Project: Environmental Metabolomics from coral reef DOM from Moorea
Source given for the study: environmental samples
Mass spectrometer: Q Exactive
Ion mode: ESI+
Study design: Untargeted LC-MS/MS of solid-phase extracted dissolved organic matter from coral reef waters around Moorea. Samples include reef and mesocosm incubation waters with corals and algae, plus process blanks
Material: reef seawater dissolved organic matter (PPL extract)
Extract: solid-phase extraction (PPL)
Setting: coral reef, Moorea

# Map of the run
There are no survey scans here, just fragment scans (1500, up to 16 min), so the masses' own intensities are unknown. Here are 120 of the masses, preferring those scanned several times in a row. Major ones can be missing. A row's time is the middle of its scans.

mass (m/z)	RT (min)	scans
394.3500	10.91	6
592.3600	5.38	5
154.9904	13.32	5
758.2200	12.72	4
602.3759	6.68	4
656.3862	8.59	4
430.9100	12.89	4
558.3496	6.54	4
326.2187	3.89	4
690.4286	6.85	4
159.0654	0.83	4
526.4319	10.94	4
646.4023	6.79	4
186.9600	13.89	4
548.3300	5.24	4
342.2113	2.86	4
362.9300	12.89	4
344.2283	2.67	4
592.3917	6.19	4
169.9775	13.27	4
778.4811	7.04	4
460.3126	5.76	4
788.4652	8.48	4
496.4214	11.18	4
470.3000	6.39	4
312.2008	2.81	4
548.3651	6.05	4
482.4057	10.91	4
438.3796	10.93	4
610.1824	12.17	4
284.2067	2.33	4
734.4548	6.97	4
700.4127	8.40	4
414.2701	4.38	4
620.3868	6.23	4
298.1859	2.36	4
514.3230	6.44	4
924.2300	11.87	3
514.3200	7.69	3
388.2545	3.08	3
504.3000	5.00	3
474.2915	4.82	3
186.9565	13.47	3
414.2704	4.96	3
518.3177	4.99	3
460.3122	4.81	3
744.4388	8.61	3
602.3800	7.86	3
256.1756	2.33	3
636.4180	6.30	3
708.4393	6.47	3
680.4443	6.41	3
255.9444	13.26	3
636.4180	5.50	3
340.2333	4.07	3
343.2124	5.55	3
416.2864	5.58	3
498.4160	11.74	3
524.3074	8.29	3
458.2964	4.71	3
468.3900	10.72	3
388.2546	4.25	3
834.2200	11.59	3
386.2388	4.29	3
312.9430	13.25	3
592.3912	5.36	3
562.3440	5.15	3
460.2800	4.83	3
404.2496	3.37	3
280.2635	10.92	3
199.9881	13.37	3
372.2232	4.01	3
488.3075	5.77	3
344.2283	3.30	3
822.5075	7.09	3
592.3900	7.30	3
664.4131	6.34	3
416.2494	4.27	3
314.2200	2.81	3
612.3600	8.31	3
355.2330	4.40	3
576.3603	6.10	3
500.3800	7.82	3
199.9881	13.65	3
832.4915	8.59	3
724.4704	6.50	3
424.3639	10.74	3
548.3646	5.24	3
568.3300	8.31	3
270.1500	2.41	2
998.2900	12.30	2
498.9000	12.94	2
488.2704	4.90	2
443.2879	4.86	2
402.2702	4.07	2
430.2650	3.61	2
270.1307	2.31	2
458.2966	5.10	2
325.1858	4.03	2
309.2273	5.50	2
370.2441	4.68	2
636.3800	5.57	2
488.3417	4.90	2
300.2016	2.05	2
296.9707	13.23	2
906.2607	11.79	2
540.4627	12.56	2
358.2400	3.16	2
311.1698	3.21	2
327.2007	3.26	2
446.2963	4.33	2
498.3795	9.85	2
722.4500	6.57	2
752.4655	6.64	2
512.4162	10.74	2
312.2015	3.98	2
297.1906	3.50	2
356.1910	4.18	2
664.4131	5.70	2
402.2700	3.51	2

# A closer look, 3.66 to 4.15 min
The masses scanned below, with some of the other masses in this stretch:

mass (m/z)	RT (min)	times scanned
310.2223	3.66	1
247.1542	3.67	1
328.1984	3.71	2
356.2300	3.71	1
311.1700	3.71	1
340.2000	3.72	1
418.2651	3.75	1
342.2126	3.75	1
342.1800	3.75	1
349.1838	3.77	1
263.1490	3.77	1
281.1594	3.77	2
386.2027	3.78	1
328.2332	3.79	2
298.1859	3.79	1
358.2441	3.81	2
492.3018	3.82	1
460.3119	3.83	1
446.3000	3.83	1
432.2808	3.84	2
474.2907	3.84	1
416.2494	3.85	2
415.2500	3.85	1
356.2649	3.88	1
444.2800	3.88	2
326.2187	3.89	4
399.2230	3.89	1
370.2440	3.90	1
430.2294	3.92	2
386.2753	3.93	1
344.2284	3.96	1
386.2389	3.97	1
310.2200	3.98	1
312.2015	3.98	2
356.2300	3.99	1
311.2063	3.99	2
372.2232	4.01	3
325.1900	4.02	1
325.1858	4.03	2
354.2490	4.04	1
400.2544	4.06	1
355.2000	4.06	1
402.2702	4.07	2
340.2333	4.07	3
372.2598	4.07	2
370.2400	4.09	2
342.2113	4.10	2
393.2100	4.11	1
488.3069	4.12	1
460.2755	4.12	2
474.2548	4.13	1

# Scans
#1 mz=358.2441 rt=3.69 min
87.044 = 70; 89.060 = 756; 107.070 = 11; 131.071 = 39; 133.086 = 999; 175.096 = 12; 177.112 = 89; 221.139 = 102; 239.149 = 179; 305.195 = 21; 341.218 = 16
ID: Ion C15H36NO8+, likely [M+NH4]+ of C15H32O8; structure open. (p = 0.98). Likely class: Organooxygen compounds.
Peak assignments: 239.149 C10H23O6+; 89.060 C4H9O2+; 87.044 C4H7O2+

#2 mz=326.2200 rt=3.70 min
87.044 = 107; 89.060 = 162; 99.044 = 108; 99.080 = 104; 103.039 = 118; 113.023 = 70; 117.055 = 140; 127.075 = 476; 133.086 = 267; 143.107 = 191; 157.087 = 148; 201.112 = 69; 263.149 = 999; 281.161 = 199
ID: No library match. Formula: undetermined. Fragments with one fitting formula: 117.055 C5H9O3+, 113.023 C5H5O3+, 103.039 C4H7O3+, 99.080 C6H11O+, 99.044 C5H7O2+, 89.060 C4H9O2+, 87.044 C4H7O2+. Commonly read as 89.060 (polyethylene glycol unit), though other structures fit.

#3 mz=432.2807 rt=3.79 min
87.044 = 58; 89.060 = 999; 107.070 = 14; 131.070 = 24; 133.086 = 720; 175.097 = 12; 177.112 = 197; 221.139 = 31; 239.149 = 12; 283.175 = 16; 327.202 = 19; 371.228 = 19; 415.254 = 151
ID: [M+NH4]+ of C18H38O10, probably Nonaethylene glycol, OCCOCCOCCOCCOCCOCCOCCOCCOCCO. (p = 0.88). Likely class: Organooxygen compounds.
Structure candidates for C18H38O10 [M+NH4]+, most likely first: Nonaethylene glycol, OCCOCCOCCOCCOCCOCCOCCOCCOCCO 0.88; something else 0.12
Peak assignments: 415.254 C18H39O10+; 89.060 C4H9O2+ (*CCOCCO); 87.044 C4H7O2+

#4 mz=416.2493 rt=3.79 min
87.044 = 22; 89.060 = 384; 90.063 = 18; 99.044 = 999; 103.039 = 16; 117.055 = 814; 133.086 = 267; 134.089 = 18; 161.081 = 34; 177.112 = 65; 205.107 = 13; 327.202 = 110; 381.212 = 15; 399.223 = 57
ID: Ion C17H38NO10+, likely [M+NH4]+ of C17H34O10; structure open. (p = 0.90).
Structure candidates for C17H34O10 [M+NH4]+, most likely first: O=C(O)CCOCCOCCOCCOCCOCCOCCOCCO 0.26; O=C(CCOCCOCCOCCOCCOCCOCCO)OCCO (in silico) 0.05; O=C(CCOCCOCCOCCOCCO)OCCOCCOCCO (in silico) 0.03; something else 0.66
Peak assignments: 399.223 C17H35O10+; 327.202 C14H31O8+; 117.055 C5H9O3+; 99.044 C5H7O2+; 89.060 C4H9O2+

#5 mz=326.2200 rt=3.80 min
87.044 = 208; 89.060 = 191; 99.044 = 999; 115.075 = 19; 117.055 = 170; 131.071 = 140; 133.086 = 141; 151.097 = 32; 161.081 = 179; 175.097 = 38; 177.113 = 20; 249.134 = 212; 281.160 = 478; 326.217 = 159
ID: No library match. Formula: undetermined. Fragments with one fitting formula: 117.055 C5H9O3+, 99.044 C5H7O2+, 89.060 C4H9O2+, 87.044 C4H7O2+. Commonly read as 89.060 (polyethylene glycol unit), though other structures fit.

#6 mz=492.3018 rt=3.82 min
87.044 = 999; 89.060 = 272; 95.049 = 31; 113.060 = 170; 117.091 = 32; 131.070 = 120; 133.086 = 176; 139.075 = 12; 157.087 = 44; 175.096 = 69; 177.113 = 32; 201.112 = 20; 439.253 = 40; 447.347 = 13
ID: [M+NH4]+ of C20H42O12; a weak lead is OCCOCCOCCOCCOCCOOCCOCCOCCOCCOCCO or something close to it. (p = 0.52). Likely class: Organooxygen compounds.
Structure candidates for C20H42O12 [M+NH4]+, most likely first: OCCOCCOCCOCCOCCOOCCOCCOCCOCCOCCO 0.20; something else 0.80
Peak assignments: 175.096 C8H15O4+; 157.087 C8H13O3+; 131.070 C6H11O3+; 113.060 C6H9O2+; 89.060 C4H9O2+; 87.044 C4H7O2+

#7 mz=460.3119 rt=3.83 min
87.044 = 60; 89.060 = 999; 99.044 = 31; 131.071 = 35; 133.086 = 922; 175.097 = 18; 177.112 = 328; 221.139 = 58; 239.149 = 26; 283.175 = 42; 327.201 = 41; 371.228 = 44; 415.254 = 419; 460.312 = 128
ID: [M+NH4]+ of C20H42O10; best candidate, uncertain: PEG-10EO, CCOCCOCCOCCOCCOCCOCCOCCOCCOCCO. (p = 0.55).
Structure candidates for C20H42O10 [M+NH4]+, most likely first: PEG-10EO, CCOCCOCCOCCOCCOCCOCCOCCOCCOCCO 0.55; something else 0.45
Peak assignments: 460.312 precursor; 415.254 C18H39O10+; 371.228 C16H35O9+; 327.201 C14H31O8+; 283.175 C12H27O7+; 221.139 C10H21O5+; 89.060 C4H9O2+; 87.044 C4H7O2+

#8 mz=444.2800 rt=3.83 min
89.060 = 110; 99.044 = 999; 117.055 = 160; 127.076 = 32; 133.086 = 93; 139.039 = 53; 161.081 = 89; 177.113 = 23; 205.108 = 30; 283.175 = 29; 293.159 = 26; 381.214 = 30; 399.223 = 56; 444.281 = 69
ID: Tentative composition C19H42NO10+. (p = 0.54).
Structure candidates for C19H38O10 [M+NH4]+, most likely first: CCOC(=O)CCOCCOCCOCCOCCOCCOCCOCCO 0.39; something else 0.61
Peak assignments: 444.281 precursor; 399.223 C17H35O10+; 161.081 C7H13O4+; 139.039 C7H7O3+; 117.055 C5H9O3+; 99.044 C5H7O2+; 89.060 C4H9O2+

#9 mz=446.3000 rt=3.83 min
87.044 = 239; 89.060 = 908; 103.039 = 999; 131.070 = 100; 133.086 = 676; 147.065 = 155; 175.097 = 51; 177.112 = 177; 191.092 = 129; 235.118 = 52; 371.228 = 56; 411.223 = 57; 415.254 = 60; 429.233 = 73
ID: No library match. Formula: undetermined. Fragments with one fitting formula: 147.065 C6H11O4+, 131.070 C6H11O3+, 103.039 C4H7O3+, 89.060 C4H9O2+, 87.044 C4H7O2+. Commonly read as 89.060 (polyethylene glycol unit), though other structures fit.

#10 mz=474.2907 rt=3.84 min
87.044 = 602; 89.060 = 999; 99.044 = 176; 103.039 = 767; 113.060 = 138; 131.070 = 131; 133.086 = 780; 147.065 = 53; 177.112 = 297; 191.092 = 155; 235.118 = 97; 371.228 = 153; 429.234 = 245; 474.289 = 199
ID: Ion C20H44NO11+, likely [M+NH4]+ of C20H40O11; structure open. (p = 0.95).
Structure candidates for C20H40O11 [M+NH4]+, most likely first: CCOC(=O)COCCOCCOCCOCCOCCOCCOCCOCCO (in silico) 0.19; something else 0.81
Peak assignments: 474.289 precursor; 429.234 C18H37O11+; 371.228 C16H35O9+; 235.118 C10H19O6+; 191.092 C8H15O5+; 147.065 C6H11O4+; 131.070 C6H11O3+; 113.060 C6H9O2+; 103.039 C4H7O3+; 99.044 C5H7O2+; 89.060 C4H9O2+; 87.044 C4H7O2+

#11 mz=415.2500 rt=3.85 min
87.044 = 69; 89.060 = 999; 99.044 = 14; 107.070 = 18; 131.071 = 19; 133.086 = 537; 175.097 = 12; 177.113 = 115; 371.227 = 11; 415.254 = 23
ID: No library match. Formula: undetermined. Fragments with one fitting formula: 89.060 C4H9O2+, 87.044 C4H7O2+. Commonly read as 89.060 (polyethylene glycol unit), though other structures fit.

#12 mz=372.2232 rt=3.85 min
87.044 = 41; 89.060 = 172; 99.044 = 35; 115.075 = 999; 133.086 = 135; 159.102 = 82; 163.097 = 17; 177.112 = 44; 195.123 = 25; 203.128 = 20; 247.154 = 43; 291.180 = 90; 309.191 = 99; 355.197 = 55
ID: [M+NH4]+ of C15H30O9; a weak lead is O=C(O)CCOCCOCCOCCOCCOCCOCCO or something close to it. (p = 0.52).
Peak assignments: 355.197 C15H31O9+; 309.191 C14H29O7+; 291.180 C14H27O6+; 247.154 C12H23O5+; 159.102 C8H15O3+; 115.075 C6H11O2+; 89.060 C4H9O2+; 87.044 C4H7O2+

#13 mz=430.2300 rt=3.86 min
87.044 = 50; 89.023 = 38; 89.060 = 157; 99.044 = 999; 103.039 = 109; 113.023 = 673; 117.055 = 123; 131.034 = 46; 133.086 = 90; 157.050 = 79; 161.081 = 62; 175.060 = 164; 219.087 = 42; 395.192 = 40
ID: Ion C17H36NO11+, likely [M+NH4]+ of C17H32O11; structure open. (p = 0.86).
Peak assignments: 395.192 C17H31O10+; 219.087 C9H15O6+; 175.060 C7H11O5+; 161.081 C7H13O4+; 157.050 C7H9O4+; 131.034 C5H7O4+; 117.055 C5H9O3+; 113.023 C5H5O3+; 103.039 C4H7O3+; 99.044 C5H7O2+; 89.060 C4H9O2+; 87.044 C4H7O2+

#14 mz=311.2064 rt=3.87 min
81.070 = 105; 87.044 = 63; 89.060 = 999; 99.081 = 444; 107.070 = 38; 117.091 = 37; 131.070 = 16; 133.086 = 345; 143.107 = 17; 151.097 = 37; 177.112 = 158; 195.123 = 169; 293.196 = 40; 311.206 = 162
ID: Ion C14H31O7+, likely [M+H]+ of C14H30O7; structure open. (p = 0.99).
Structure candidates for C14H30O7 [M+H]+, most likely first: CCC(CO)(CO)COCCOCCOCCOCCO 0.49; something else 0.51
Peak assignments: 311.206 precursor; 195.123 C8H19O5+; 99.081 C6H11O+; 89.060 C4H9O2+; 87.044 C4H7O2+; 81.070 C6H9+

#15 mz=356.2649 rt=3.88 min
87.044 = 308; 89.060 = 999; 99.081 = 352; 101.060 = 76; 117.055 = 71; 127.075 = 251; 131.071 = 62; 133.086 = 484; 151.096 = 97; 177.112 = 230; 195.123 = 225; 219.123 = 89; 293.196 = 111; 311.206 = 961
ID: Ion C16H38NO7+, likely [M+NH4]+ of C16H34O7; structure open. This scan alone may not settle the call. (p = 0.74).
Peak assignments: 311.206 C14H31O7+; 293.196 C14H29O6+; 195.123 C8H19O5+; 151.096 C6H15O4+; 131.071 C6H11O3+; 127.075 C7H11O2+; 117.055 C5H9O3+; 101.060 C5H9O2+; 99.081 C6H11O+; 89.060 C4H9O2+; 87.044 C4H7O2+

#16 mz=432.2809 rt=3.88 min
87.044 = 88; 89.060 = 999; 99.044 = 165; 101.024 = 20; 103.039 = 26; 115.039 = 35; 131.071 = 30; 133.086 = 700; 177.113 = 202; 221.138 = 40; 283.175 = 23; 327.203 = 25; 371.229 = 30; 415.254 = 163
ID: [M+NH4]+ of C18H38O10, probably Nonaethylene glycol, OCCOCCOCCOCCOCCOCCOCCOCCOCCO. (p = 0.87).
Structure candidates for C18H38O10 [M+NH4]+, most likely first: Nonaethylene glycol, OCCOCCOCCOCCOCCOCCOCCOCCOCCO 0.87; something else 0.13
Peak assignments: 415.254 C18H39O10+; 99.044 C5H7O2+; 89.060 C4H9O2+ (*CCOCCO); 87.044 C4H7O2+

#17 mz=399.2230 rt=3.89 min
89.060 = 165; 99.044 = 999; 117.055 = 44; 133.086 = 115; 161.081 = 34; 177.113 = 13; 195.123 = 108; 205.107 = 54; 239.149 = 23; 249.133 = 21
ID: Comes out with scan 4, and together they fit one molecule, C17H34O10, as [M+NH4]+ there and [M+H]+ here. The ion is then C17H35O10+.
Structure candidates for C17H34O10 [M+H]+, most likely first: O=C(O)CCOCCOCCOCCOCCOCCOCCOCCO 0.12; O=C(CCOCCOCCOCCOCCO)OCCOCCOCCO (in silico) 0.06; something else 0.82
Peak assignments: 205.107 C9H17O5+; 195.123 C8H19O5+; 117.055 C5H9O3+; 99.044 C5H7O2+; 89.060 C4H9O2+

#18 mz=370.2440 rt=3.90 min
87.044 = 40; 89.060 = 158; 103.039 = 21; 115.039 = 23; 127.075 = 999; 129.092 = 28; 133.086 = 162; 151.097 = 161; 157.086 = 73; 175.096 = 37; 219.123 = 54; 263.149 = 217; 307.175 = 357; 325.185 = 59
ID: Ion C16H36NO8+, likely [M+NH4]+ of C16H32O8; structure open. (p = 0.83).
Peak assignments: 325.185 C14H29O8+; 307.175 C14H27O7+; 157.086 C8H13O3+; 151.097 C6H15O4+; 127.075 C7H11O2+; 89.060 C4H9O2+

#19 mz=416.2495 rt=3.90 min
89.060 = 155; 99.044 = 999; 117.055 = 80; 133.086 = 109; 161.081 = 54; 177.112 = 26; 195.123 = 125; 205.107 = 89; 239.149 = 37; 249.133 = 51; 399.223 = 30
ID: Ion C17H38NO10+, likely [M+NH4]+ of C17H34O10; structure open. (p = 0.91).
Structure candidates for C17H34O10 [M+NH4]+, most likely first: O=C(O)CCOCCOCCOCCOCCOCCOCCOCCO 0.26; O=C(CCOCCOCCOCCOCCOCCOCCO)OCCO (in silico) 0.05; O=C(CCOCCOCCOCCOCCO)OCCOCCOCCO (in silico) 0.03; something else 0.66
Peak assignments: 205.107 C9H17O5+; 195.123 C8H19O5+; 161.081 C7H13O4+; 117.055 C5H9O3+; 99.044 C5H7O2+; 89.060 C4H9O2+

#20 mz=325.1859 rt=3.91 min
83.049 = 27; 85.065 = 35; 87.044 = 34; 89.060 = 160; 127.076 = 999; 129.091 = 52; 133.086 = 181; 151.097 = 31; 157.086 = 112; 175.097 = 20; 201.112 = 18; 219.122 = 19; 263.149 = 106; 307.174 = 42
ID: Ion C14H29O8+, likely [M+H]+ of C14H28O8; structure open. (p = 0.99).
Peak assignments: 263.149 C12H23O6+; 157.086 C8H13O3+; 129.091 C7H13O2+; 127.076 C7H11O2+; 89.060 C4H9O2+

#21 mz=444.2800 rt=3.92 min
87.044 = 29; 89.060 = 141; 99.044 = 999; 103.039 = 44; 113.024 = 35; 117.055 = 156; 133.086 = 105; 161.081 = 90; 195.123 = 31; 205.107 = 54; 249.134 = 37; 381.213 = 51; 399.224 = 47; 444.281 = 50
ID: Tentative composition C19H42NO10+. (p = 0.54).
Structure candidates for C19H38O10 [M+NH4]+, most likely first: CCOC(=O)CCOCCOCCOCCOCCOCCOCCOCCO 0.39; something else 0.61
Peak assignments: 444.281 precursor; 399.224 C17H35O10+; 381.213 C17H33O9+; 205.107 C9H17O5+; 161.081 C7H13O4+; 117.055 C5H9O3+; 103.039 C4H7O3+; 99.044 C5H7O2+; 89.060 C4H9O2+

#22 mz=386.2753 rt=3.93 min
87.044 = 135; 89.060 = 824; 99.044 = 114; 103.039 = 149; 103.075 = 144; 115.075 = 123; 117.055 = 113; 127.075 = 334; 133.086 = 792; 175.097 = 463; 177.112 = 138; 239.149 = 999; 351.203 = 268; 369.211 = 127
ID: Tentative composition C17H40NO8+. This spectrum alone may not be enough to confirm it. (p = 0.64).
Peak assignments: 239.149 C10H23O6+; 175.097 C8H15O4+; 127.075 C7H11O2+; 117.055 C5H9O3+; 115.075 C6H11O2+; 103.075 C5H11O2+; 103.039 C4H7O3+; 99.044 C5H7O2+; 89.060 C4H9O2+; 87.044 C4H7O2+

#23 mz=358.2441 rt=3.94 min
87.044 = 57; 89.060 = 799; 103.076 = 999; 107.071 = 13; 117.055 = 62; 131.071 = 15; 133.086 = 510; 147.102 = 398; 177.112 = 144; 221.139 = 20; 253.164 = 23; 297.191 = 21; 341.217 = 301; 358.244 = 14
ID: [M+NH4]+ of C15H32O8, probably COCCOCCOCCOCCOCCOCCOCCO. (p = 0.76). Likely class: Organooxygen compounds.
Structure candidates for C15H32O8 [M+NH4]+, most likely first: COCCOCCOCCOCCOCCOCCOCCO 0.76; something else 0.24
Peak assignments: 358.244 precursor; 341.217 C15H33O8+; 147.102 C7H15O3+ (*CCOCCOCCOC); 117.055 C5H9O3+; 103.076 C5H11O2+ (*CCOCCOC); 89.060 C4H9O2+; 87.044 C4H7O2+

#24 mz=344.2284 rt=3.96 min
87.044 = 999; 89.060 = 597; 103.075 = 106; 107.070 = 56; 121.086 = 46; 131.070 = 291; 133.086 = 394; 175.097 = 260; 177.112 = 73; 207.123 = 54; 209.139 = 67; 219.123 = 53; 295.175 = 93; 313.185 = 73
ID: Ion C14H34NO8+, likely [M+NH4]+ of C14H30O8; structure open. (p = 0.95). Likely class: Organooxygen compounds.
Structure candidates for C14H30O8 [M+NH4]+, most likely first: heptaethylene glycol, OCCOCCOCCOCCOCCOCCOCCO 0.18; COC(COCCOCCOCCOCCOCCO)OC (in silico) 0.10; something else 0.72
Peak assignments: 313.185 C13H29O8+; 295.175 C13H27O7+; 209.139 C9H21O5+; 175.097 C8H15O4+; 131.070 C6H11O3+; 121.086 C5H13O3+; 107.070 C4H11O3+; 103.075 C5H11O2+; 89.060 C4H9O2+; 87.044 C4H7O2+

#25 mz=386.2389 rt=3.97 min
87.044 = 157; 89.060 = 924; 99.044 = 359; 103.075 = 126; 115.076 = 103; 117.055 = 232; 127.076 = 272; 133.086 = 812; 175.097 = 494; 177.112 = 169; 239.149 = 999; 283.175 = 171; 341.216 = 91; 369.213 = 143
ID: Ion C16H36NO9+, likely [M+NH4]+ of C16H32O9; structure open. (p = 0.99).
Peak assignments: 369.213 C16H33O9+; 341.216 C15H33O8+; 283.175 C12H27O7+; 239.149 C10H23O6+; 175.097 C8H15O4+; 127.076 C7H11O2+; 117.055 C5H9O3+; 115.076 C6H11O2+; 103.075 C5H11O2+; 99.044 C5H7O2+; 89.060 C4H9O2+; 87.044 C4H7O2+

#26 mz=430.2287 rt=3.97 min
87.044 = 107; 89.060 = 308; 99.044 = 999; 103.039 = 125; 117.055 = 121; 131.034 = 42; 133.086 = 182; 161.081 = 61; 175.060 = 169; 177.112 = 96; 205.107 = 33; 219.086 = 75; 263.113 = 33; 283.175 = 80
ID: Ion C17H36NO11+, likely [M+NH4]+ of C17H32O11; structure open. (p = 0.87).
Peak assignments: 283.175 C12H27O7+; 219.086 C9H15O6+; 175.060 C7H11O5+; 161.081 C7H13O4+; 131.034 C5H7O4+; 117.055 C5H9O3+; 103.039 C4H7O3+; 99.044 C5H7O2+; 89.060 C4H9O2+; 87.044 C4H7O2+

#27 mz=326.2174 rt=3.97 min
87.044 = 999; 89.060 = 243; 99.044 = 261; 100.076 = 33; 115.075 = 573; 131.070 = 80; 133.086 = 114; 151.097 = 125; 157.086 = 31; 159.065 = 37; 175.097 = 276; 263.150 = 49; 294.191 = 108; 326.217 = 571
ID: Ion C14H32NO7+, likely [M+NH4]+ of C14H28O7; structure open. (p = 0.87).
Structure candidates for C14H28O7 [M+NH4]+, most likely first: CCOCCOCCOCCOCCOCCOC(C)=O 0.13; CCOC(COCCOCCOCCOC(C)=O)OCC (in silico) 0.04; 21-Crown-7, C1COCCOCCOCCOCCOCCOCCO1 0.03; something else 0.80
Peak assignments: 326.217 precursor; 294.191 C13H28NO6+; 263.150 C12H23O6+; 175.097 C8H15O4+; 151.097 C6H15O4+; 131.070 C6H11O3+; 115.075 C6H11O2+; 99.044 C5H7O2+; 89.060 C4H9O2+; 87.044 C4H7O2+

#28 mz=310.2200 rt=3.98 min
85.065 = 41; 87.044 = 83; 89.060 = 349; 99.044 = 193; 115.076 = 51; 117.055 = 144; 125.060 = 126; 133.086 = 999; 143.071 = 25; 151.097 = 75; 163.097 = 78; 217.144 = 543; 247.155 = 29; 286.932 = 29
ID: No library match. Formula: undetermined. Fragments with one fitting formula: 99.044 C5H7O2+, 89.060 C4H9O2+, 87.044 C4H7O2+. Commonly read as 89.060 (polyethylene glycol unit), though other structures fit.

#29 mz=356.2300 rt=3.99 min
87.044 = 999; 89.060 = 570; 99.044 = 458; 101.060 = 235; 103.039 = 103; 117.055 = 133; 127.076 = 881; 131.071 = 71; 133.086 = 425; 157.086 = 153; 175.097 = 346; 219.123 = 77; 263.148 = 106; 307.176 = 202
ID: Ion C15H34NO8+, likely [M+NH4]+ of C15H30O8; structure open. (p = 0.87).
Peak assignments: 307.176 C14H27O7+; 175.097 C8H15O4+; 157.086 C8H13O3+; 131.071 C6H11O3+; 127.076 C7H11O2+; 117.055 C5H9O3+; 103.039 C4H7O3+; 101.060 C5H9O2+; 99.044 C5H7O2+; 89.060 C4H9O2+; 87.044 C4H7O2+

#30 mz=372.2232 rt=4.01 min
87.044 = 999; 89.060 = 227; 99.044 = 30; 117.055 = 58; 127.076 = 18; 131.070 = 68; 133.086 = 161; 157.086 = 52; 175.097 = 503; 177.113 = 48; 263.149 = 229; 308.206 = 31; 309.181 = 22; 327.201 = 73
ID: Ion C15H34NO9+, likely [M+NH4]+ of C15H30O9; structure open. (p = 0.82).
Structure candidates for C15H30O9 [M+NH4]+, most likely first: O=C(O)CCOCCOCCOCCOCCOCCOCCO 0.33; something else 0.67
Peak assignments: 327.201 C14H31O8+; 263.149 C12H23O6+; 175.097 C8H15O4+; 157.086 C8H13O3+; 131.070 C6H11O3+; 117.055 C5H9O3+; 89.060 C4H9O2+; 87.044 C4H7O2+

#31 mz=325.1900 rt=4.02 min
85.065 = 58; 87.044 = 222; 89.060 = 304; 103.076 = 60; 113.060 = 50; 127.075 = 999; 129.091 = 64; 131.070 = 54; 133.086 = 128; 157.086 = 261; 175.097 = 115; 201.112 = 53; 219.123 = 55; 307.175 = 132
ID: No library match. Formula: undetermined. Fragments with one fitting formula: 131.070 C6H11O3+, 129.091 C7H13O2+, 127.075 C7H11O2+, 113.060 C6H9O2+, 103.076 C5H11O2+, 89.060 C4H9O2+, 87.044 C4H7O2+, 85.065 C5H9O+. Commonly read as 89.060 (polyethylene glycol unit), though other structures fit.

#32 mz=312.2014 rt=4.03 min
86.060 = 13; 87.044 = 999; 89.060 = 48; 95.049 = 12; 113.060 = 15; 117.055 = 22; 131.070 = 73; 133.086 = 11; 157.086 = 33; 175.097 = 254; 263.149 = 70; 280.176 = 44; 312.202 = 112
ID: Ion C13H30NO7+, likely [M+NH4]+ of C13H26O7; structure open. (p = 0.99).
Structure candidates for C13H26O7 [M+NH4]+, most likely first: COCCOCCOCCOCCOCCOC(C)=O 0.18; 2-methoxy-1,4,7,10,13,16-hexaoxacyclooctadecane, COC1COCCOCCOCCOCCOCCO1 0.07; COCCOCCOCCOCCOCCOCC=O 0.03; something else 0.72
Peak assignments: 312.202 precursor; 280.176 C12H26NO6+; 263.149 C12H23O6+; 131.070 C6H11O3+; 89.060 C4H9O2+; 87.044 C4H7O2+

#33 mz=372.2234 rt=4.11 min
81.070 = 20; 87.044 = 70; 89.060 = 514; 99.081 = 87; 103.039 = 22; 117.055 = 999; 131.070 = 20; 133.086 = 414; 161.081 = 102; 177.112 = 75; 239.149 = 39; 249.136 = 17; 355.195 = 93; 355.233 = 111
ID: [M+NH4]+ of C15H30O9, probably COC(=O)COCCOCCOCCOCCOCCOCCO. (p = 0.73). Likely class: Carboxylic acids and derivatives.
Structure candidates for C15H30O9 [M+NH4]+, most likely first: COC(=O)COCCOCCOCCOCCOCCOCCO 0.73; O=C(O)CCOCCOCCOCCOCCOCCOCCO 0.05; something else 0.22
Peak assignments: 161.081 C7H13O4+; 117.055 C5H9O3+; 99.081 C6H11O+; 89.060 C4H9O2+ (*CCOCCO); 87.044 C4H7O2+

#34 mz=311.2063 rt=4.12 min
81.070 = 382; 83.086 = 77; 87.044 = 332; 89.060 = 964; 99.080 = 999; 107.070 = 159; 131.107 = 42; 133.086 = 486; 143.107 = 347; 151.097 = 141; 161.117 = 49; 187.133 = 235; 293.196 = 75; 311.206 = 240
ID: Ion C14H31O7+, likely [M+H]+ of C14H30O7; structure open. (p = 0.97).
Peak assignments: 311.206 precursor; 293.196 C14H29O6+; 161.117 C8H17O3+; 151.097 C6H15O4+; 143.107 C8H15O2+; 131.107 C7H15O2+; 107.070 C4H11O3+; 99.080 C6H11O+; 89.060 C4H9O2+; 87.044 C4H7O2+; 83.086 C6H11+; 81.070 C6H9+

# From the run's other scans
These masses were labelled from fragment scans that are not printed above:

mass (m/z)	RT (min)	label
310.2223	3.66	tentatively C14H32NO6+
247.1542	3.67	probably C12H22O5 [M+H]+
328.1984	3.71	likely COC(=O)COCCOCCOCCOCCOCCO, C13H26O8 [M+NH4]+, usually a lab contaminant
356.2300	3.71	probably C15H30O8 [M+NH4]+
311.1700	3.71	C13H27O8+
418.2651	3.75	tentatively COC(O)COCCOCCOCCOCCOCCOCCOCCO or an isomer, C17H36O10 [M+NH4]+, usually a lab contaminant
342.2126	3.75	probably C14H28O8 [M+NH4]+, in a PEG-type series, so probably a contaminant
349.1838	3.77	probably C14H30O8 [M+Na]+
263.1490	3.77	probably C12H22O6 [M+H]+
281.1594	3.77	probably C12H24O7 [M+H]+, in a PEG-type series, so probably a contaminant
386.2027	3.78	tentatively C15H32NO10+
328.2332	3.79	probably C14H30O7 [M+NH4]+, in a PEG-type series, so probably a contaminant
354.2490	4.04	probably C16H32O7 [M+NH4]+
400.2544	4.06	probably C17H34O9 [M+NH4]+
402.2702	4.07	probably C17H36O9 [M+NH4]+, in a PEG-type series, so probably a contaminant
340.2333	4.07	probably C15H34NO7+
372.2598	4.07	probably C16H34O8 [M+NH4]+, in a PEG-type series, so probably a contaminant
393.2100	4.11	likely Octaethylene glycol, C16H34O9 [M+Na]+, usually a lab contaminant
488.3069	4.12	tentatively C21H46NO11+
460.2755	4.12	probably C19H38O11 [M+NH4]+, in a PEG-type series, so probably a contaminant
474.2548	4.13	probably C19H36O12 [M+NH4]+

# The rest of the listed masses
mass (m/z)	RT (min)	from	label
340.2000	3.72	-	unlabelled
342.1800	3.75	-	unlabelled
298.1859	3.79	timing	probably [M+NH4]+ of the molecule that gives 281.1594 (C12H24O7), in a PEG-type series, so probably a contaminant
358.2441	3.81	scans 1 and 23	likely COCCOCCOCCOCCOCCOCCOCCO, C15H32O8 [M+NH4]+, usually a lab contaminant
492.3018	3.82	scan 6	tentatively OCCOCCOCCOCCOCCOOCCOCCOCCOCCOCCO or an isomer, C20H42O12 [M+NH4]+, usually a lab contaminant
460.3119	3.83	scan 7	tentatively PEG-10EO, C20H42O10 [M+NH4]+, usually a lab contaminant
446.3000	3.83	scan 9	unlabelled
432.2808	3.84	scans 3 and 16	likely Nonaethylene glycol, C18H38O10 [M+NH4]+, usually a lab contaminant
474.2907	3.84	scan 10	probably C20H40O11 [M+NH4]+, in a PEG-type series, so probably a contaminant
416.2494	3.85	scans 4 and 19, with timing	probably [M+NH4]+ of the molecule that gives 399.2230 (C17H34O10)
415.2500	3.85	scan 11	unlabelled
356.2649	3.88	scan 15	probably C16H34O7 [M+NH4]+
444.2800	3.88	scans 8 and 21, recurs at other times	tentatively C19H42NO10+ (perhaps background, or a peak's tail)
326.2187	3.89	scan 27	probably C14H28O7 [M+NH4]+, in a PEG-type series, so probably a contaminant
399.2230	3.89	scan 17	probably C17H34O10 [M+H]+
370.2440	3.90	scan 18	probably C16H32O8 [M+NH4]+, in a PEG-type series, so probably a contaminant
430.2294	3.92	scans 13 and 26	probably C17H32O11 [M+NH4]+
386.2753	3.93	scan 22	tentatively C17H40NO8+
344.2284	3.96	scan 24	probably C14H30O8 [M+NH4]+, in a PEG-type series, so probably a contaminant
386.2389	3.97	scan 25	probably C16H32O9 [M+NH4]+, in a PEG-type series, so probably a contaminant
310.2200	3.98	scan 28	unlabelled
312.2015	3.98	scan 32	probably C13H26O7 [M+NH4]+
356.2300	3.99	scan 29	probably C15H30O8 [M+NH4]+
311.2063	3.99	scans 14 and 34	probably C14H30O7 [M+H]+, in a PEG-type series, so probably a contaminant
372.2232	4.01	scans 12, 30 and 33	likely COC(=O)COCCOCCOCCOCCOCCOCCO, C15H30O9 [M+NH4]+, usually a lab contaminant
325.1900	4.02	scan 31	unlabelled
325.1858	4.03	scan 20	probably C14H28O8 [M+H]+, in a PEG-type series, so probably a contaminant
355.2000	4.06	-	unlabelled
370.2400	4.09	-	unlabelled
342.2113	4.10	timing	probably [M+NH4]+ of the molecule that gives 325.1858 (C14H28O8), in a PEG-type series, so probably a contaminant

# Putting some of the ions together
- At 3.77 min, 2 masses probably come from one molecule, C12H24O7, in a PEG-type series, so probably a contaminant: 281.1594 [M+H]+ and 298.1859 [M+NH4]+.
- At 3.89 min, 2 masses probably come from one molecule, C17H34O10: 399.2230 [M+H]+ and 416.2494 [M+NH4]+.
- At 4.03 min, 2 masses probably come from one molecule, C14H28O8, in a PEG-type series, so probably a contaminant: 325.1858 [M+H]+ and 342.2113 [M+NH4]+.